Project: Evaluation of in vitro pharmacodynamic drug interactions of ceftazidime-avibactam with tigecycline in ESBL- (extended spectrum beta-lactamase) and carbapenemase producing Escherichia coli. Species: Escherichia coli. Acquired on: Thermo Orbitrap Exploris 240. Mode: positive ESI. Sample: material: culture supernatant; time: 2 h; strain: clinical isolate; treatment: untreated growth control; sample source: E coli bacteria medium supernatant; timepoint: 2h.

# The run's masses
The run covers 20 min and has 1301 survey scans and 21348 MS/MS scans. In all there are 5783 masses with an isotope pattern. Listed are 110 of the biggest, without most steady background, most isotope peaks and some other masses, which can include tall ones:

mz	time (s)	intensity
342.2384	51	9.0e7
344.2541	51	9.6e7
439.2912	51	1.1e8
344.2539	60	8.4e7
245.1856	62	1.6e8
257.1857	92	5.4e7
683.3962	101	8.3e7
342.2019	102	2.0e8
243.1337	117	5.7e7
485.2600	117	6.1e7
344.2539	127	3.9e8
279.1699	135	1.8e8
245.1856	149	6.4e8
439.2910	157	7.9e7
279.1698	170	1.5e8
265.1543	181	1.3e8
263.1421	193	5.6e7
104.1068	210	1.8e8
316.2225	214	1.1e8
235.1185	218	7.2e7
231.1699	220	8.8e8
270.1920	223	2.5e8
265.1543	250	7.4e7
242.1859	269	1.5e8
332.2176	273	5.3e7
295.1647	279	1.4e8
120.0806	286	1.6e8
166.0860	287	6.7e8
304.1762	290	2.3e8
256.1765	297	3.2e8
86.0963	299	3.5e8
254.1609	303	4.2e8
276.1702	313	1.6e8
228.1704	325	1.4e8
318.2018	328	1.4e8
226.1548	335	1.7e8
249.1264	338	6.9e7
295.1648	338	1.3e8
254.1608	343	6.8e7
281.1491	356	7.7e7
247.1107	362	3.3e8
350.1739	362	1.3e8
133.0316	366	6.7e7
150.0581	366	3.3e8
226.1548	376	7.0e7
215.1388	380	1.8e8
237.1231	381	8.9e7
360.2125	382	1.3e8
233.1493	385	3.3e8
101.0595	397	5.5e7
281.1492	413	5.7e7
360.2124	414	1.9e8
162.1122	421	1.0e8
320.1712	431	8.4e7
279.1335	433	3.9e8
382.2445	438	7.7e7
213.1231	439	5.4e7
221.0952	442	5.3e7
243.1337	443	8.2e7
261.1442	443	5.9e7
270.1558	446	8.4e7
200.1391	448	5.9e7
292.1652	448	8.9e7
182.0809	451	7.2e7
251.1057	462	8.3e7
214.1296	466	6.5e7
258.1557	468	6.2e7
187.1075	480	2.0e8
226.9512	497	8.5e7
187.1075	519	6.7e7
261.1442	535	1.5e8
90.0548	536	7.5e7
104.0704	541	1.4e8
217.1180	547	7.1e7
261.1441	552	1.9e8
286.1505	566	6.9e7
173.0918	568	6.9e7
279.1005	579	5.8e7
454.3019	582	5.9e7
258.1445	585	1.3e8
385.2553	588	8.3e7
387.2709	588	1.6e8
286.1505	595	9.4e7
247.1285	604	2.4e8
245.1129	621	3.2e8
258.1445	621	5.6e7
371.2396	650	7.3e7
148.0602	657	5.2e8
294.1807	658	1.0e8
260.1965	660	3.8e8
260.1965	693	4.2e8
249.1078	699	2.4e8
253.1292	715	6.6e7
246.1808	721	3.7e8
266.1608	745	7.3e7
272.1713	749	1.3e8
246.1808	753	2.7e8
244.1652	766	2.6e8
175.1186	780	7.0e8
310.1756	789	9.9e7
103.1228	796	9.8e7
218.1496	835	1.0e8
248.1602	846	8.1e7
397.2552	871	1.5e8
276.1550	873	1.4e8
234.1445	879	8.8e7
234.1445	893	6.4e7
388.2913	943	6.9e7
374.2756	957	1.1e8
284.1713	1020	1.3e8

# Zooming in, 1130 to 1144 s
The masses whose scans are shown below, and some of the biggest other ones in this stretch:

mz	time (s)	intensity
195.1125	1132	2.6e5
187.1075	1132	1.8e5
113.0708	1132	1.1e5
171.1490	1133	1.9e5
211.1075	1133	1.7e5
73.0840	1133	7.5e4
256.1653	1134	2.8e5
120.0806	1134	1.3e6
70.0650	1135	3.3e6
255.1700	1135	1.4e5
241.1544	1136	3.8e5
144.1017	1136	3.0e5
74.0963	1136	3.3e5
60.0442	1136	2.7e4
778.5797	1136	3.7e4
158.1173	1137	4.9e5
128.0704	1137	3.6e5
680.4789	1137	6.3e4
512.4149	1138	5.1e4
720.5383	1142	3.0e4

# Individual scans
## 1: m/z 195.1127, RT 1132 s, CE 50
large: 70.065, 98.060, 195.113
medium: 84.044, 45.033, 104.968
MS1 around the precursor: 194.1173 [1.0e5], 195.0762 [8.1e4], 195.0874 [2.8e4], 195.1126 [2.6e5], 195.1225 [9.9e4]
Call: Assigned product ions: 98.060 C5H8NO+, 84.044 C4H6NO+, 70.065 C4H8N+, 45.033 C2H5O+. Composition C10H15N2O2+; not identified further. Estimated probability 0.97.

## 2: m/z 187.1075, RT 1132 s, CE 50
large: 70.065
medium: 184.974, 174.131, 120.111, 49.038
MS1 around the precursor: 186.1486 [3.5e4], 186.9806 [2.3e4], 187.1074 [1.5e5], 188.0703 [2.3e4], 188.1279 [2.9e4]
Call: C8H15N2O3+; most likely C8H14N2O3 as [M+H]+. No structure assigned. Estimated probability 0.83. Class: Carboxylic acids and derivatives.
Chance of each structure for C8H14N2O3 [M+H]+: Alanyl-proline, CC(N)C(=O)N1CCCC1C(=O)O, p=0.35; Methyl prolylglycinate, COC(=O)CNC(=O)C1CCCN1, p=0.03; something else, p=0.62

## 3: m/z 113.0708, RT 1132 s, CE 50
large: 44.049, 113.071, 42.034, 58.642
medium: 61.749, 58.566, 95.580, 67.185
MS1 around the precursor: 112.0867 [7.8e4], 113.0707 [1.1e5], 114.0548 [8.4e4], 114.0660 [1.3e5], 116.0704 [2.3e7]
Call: Assigned product ions: 44.049 C2H6N+, 42.034 C2H4N+. Tentative composition C5H9N2O+.

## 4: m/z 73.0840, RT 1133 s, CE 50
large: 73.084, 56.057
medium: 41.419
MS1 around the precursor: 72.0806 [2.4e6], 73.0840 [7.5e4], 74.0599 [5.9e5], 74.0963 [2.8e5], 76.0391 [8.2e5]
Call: Mass differences fit NH3 to 56.057. Composition C4H10N+; not identified further. The selected precursor is its M+1 isotope peak.

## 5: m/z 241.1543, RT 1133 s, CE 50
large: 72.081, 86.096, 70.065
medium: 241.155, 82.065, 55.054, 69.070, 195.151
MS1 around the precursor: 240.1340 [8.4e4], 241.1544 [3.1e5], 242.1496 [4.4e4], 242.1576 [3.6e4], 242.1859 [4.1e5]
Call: Composition C12H21N2O3+; not identified further. Estimated probability 1.00.

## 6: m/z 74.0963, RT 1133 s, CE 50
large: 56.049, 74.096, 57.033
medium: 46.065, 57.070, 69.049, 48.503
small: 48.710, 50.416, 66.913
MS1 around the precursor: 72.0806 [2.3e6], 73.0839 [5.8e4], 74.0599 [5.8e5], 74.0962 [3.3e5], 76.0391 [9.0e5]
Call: Fragment formulas: 57.070 C4H9+, 46.065 C2H8N+. C4H12N+; most likely C4H11N as [M+H]+. No structure assigned. The spectrum may be mixed.

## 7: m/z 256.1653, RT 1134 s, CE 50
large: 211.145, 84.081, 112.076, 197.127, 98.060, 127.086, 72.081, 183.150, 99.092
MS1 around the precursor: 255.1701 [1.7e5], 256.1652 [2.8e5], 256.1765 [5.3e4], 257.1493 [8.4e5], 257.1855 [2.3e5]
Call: Composition C12H22N3O3+; not identified further. Estimated probability 0.99.

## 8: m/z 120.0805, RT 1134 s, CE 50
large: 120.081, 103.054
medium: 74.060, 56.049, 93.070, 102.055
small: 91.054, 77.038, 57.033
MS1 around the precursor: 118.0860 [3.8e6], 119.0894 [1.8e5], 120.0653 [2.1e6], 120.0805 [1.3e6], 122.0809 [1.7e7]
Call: Composition C8H10N+; not identified further. May be an in-source fragment. Estimated probability 1.00.

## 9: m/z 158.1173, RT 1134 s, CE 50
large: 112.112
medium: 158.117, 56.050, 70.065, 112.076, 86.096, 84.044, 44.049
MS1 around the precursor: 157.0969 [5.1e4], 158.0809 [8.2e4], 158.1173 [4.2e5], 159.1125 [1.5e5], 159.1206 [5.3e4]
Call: Assigned ions: 112.112 C7H14N+, 112.076 C6H10NO+, 86.096 C5H12N+, 84.044 C4H6NO+, 70.065 C4H8N+, 56.050 C3H6N+. C8H16NO2+; most likely C8H15NO2 as [M+H]+. No structure assigned. Estimated probability 0.84. Class: Carboxylic acids and derivatives.
Chance of each structure for C8H15NO2 [M+H]+: 2-(ethenylamino)-4-methylpentanoic acid, C=CNC(CC(C)C)C(=O)O, p=0.19; 2-methyl-4-(2-methylpropyl)-1,3-oxazolidin-5-one, CC(C)CC1NC(C)OC1=O, p=0.09; 2-(pentylideneamino)propanoic acid, CCCCC=NC(C)C(=O)O, p=0.06; C=CNC(C(=O)O)C(C)CC (in silico), p=0.05; something else, p=0.61

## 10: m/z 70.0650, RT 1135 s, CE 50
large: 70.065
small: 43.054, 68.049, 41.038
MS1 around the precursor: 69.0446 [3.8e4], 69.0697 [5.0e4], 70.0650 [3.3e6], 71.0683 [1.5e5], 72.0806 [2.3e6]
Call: Mass differences fit HCN to 43.054. Composition C4H8N+; not identified further. Estimated probability 0.99.

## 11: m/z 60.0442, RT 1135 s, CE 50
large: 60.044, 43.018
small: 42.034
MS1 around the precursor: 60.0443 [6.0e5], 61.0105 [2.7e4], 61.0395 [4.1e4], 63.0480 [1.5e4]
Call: Mass differences fit NH3 to 43.018. Composition C2H6NO+; not identified further. May be an in-source fragment. Estimated probability 1.00.

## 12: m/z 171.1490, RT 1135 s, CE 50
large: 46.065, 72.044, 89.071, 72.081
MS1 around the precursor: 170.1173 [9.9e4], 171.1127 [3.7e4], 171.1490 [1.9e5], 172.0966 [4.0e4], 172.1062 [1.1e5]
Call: C9H19N2O+; most likely C9H18N2O as [M+H]+. No structure assigned. Estimated probability 0.91. Class: Organic carbonic acids and derivatives.

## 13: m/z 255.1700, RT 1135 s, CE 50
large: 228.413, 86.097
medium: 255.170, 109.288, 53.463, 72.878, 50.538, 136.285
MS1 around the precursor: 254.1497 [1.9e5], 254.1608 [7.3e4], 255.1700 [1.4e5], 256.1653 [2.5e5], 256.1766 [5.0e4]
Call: Composition C13H23N2O3+; not identified further. This scan alone may not settle the call. Some main peaks are unassigned, so the spectrum may be mixed.

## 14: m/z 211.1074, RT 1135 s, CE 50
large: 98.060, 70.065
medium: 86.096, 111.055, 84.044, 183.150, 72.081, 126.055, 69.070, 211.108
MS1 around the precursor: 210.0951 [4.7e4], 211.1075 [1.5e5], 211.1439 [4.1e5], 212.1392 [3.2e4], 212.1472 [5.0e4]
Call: Peaks explained: 98.060 C5H8NO+, 86.096 C5H12N+, 70.065 C4H8N+. Composition C10H15N2O3+; not identified further. Estimated probability 0.99.
Chance of each structure for C10H14N2O3 [M+H]+: Cyclic-Pro-hyp, O=C1C2CC(O)CN2C(=O)C2CCCN12, p=0.10; something else, p=0.90

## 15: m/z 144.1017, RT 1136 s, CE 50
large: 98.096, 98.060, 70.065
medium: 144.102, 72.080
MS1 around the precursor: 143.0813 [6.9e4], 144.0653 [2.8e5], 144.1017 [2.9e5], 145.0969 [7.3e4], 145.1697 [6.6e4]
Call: Composition C7H14NO2+; not identified further. Estimated probability 1.00.

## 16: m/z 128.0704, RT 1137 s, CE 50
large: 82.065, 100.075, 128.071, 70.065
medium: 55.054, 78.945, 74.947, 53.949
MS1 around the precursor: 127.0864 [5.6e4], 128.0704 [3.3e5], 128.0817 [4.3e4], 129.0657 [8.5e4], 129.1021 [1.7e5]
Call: Assigned ions: 100.075 C5H10NO+, 82.065 C5H8N+, 70.065 C4H8N+. Composition C6H10NO2+; not identified further. Estimated probability 0.99.
Chance of each structure for C6H9NO2 [M+H]+: 5,6,7,7a-tetrahydro-3H-pyrrolo[1,2-c][1,3]oxazol-1-one, O=C1OCN2CCCC12, p=0.21; something else, p=0.79

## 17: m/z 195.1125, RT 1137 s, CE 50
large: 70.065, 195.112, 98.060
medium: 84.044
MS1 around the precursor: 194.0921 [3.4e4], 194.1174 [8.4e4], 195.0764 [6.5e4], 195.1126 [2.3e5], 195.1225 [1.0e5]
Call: Composition C10H15N2O2+; not identified further. Estimated probability 0.99.

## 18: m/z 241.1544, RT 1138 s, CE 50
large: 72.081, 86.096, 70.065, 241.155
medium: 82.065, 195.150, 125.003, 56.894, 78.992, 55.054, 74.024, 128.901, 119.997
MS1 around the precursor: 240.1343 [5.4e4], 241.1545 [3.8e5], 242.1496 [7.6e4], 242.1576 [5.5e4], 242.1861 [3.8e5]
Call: Composition C12H21N2O3+; not identified further. Estimated probability 1.00. Class: Carboxylic acids and derivatives.

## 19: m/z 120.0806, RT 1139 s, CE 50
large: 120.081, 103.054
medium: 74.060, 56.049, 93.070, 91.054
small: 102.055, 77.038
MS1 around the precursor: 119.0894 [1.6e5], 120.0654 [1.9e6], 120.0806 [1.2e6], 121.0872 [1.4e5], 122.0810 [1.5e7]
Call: Fragment formulas: 103.054 C8H7+, 93.070 C7H9+, 91.054 C7H7+, 77.038 C6H5+, 56.049 C3H6N+. Composition C8H10N+; not identified further. May be an in-source fragment. Estimated probability 1.00.

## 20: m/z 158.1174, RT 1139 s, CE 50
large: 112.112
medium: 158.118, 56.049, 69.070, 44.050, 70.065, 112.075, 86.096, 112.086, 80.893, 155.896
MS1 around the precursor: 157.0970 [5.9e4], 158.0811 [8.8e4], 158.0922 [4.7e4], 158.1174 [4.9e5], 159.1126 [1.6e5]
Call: C8H16NO2+; most likely C8H15NO2 as [M+H]+. No structure assigned. Estimated probability 0.85.
Chance of each structure for C8H15NO2 [M+H]+: 2-(ethenylamino)-4-methylpentanoic acid, C=CNC(CC(C)C)C(=O)O, p=0.19; 2-methyl-4-(2-methylpropyl)-1,3-oxazolidin-5-one, CC(C)CC1NC(C)OC1=O, p=0.09; 2-(pentylideneamino)propanoic acid, CCCCC=NC(C)C(=O)O, p=0.06; C=CNC(C(=O)O)C(C)CC (in silico), p=0.05; something else, p=0.61

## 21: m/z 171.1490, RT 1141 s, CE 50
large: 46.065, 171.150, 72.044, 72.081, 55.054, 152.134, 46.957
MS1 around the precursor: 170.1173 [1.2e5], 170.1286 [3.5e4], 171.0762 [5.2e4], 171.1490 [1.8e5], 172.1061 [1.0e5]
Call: C9H19N2O+; most likely C9H18N2O as [M+H]+. No structure assigned. Estimated probability 0.94.
Chance of each structure for C9H18N2O [M+H]+: 3-Cyclohexyl-1,1-dimethylurea, CN(C)C(=O)NC1CCCCC1, p=0.25; something else, p=0.75

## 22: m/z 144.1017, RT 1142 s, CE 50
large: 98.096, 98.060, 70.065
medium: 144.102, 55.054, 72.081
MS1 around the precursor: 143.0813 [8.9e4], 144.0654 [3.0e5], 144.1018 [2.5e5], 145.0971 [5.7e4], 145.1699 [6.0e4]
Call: Assigned ions: 98.096 C6H12N+, 98.060 C5H8NO+. Composition C7H14NO2+; not identified further. Estimated probability 1.00.

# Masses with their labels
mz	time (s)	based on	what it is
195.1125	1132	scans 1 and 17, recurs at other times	C10H15N2O2+ (perhaps background, or a peak's tail)
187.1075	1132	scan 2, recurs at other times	probably C8H14N2O3 [M+H]+ (perhaps background, or a peak's tail)
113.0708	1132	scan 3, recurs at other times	tentatively C5H9N2O+ (perhaps background, or a peak's tail)
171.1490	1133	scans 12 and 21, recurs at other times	probably C9H18N2O [M+H]+ (perhaps background, or a peak's tail)
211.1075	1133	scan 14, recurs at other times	C10H15N2O3+ (perhaps background, or a peak's tail)
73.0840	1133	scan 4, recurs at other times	perhaps an isotope peak of C4H10N+ (perhaps background, or a peak's tail)
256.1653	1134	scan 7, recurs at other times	C12H22N3O3+ (perhaps background, or a peak's tail)
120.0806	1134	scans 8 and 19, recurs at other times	C8H10N+ (perhaps background, or a peak's tail)
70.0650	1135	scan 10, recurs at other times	C4H8N+ (perhaps background, or a peak's tail)
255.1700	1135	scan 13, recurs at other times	probably C13H23N2O3+ (the spectrum may be mixed) (perhaps background, or a peak's tail)
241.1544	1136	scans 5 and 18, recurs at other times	C12H21N2O3+ (perhaps background, or a peak's tail)
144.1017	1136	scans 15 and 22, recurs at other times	C7H14NO2+ (perhaps background, or a peak's tail)
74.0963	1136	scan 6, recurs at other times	probably C4H11N [M+H]+ (the spectrum may be mixed) (perhaps background, or a peak's tail)
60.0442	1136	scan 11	C2H6NO+
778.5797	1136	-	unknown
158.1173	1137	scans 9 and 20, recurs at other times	probably C8H15NO2 [M+H]+ (perhaps background, or a peak's tail)
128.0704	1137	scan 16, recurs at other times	C6H10NO2+ (perhaps background, or a peak's tail)
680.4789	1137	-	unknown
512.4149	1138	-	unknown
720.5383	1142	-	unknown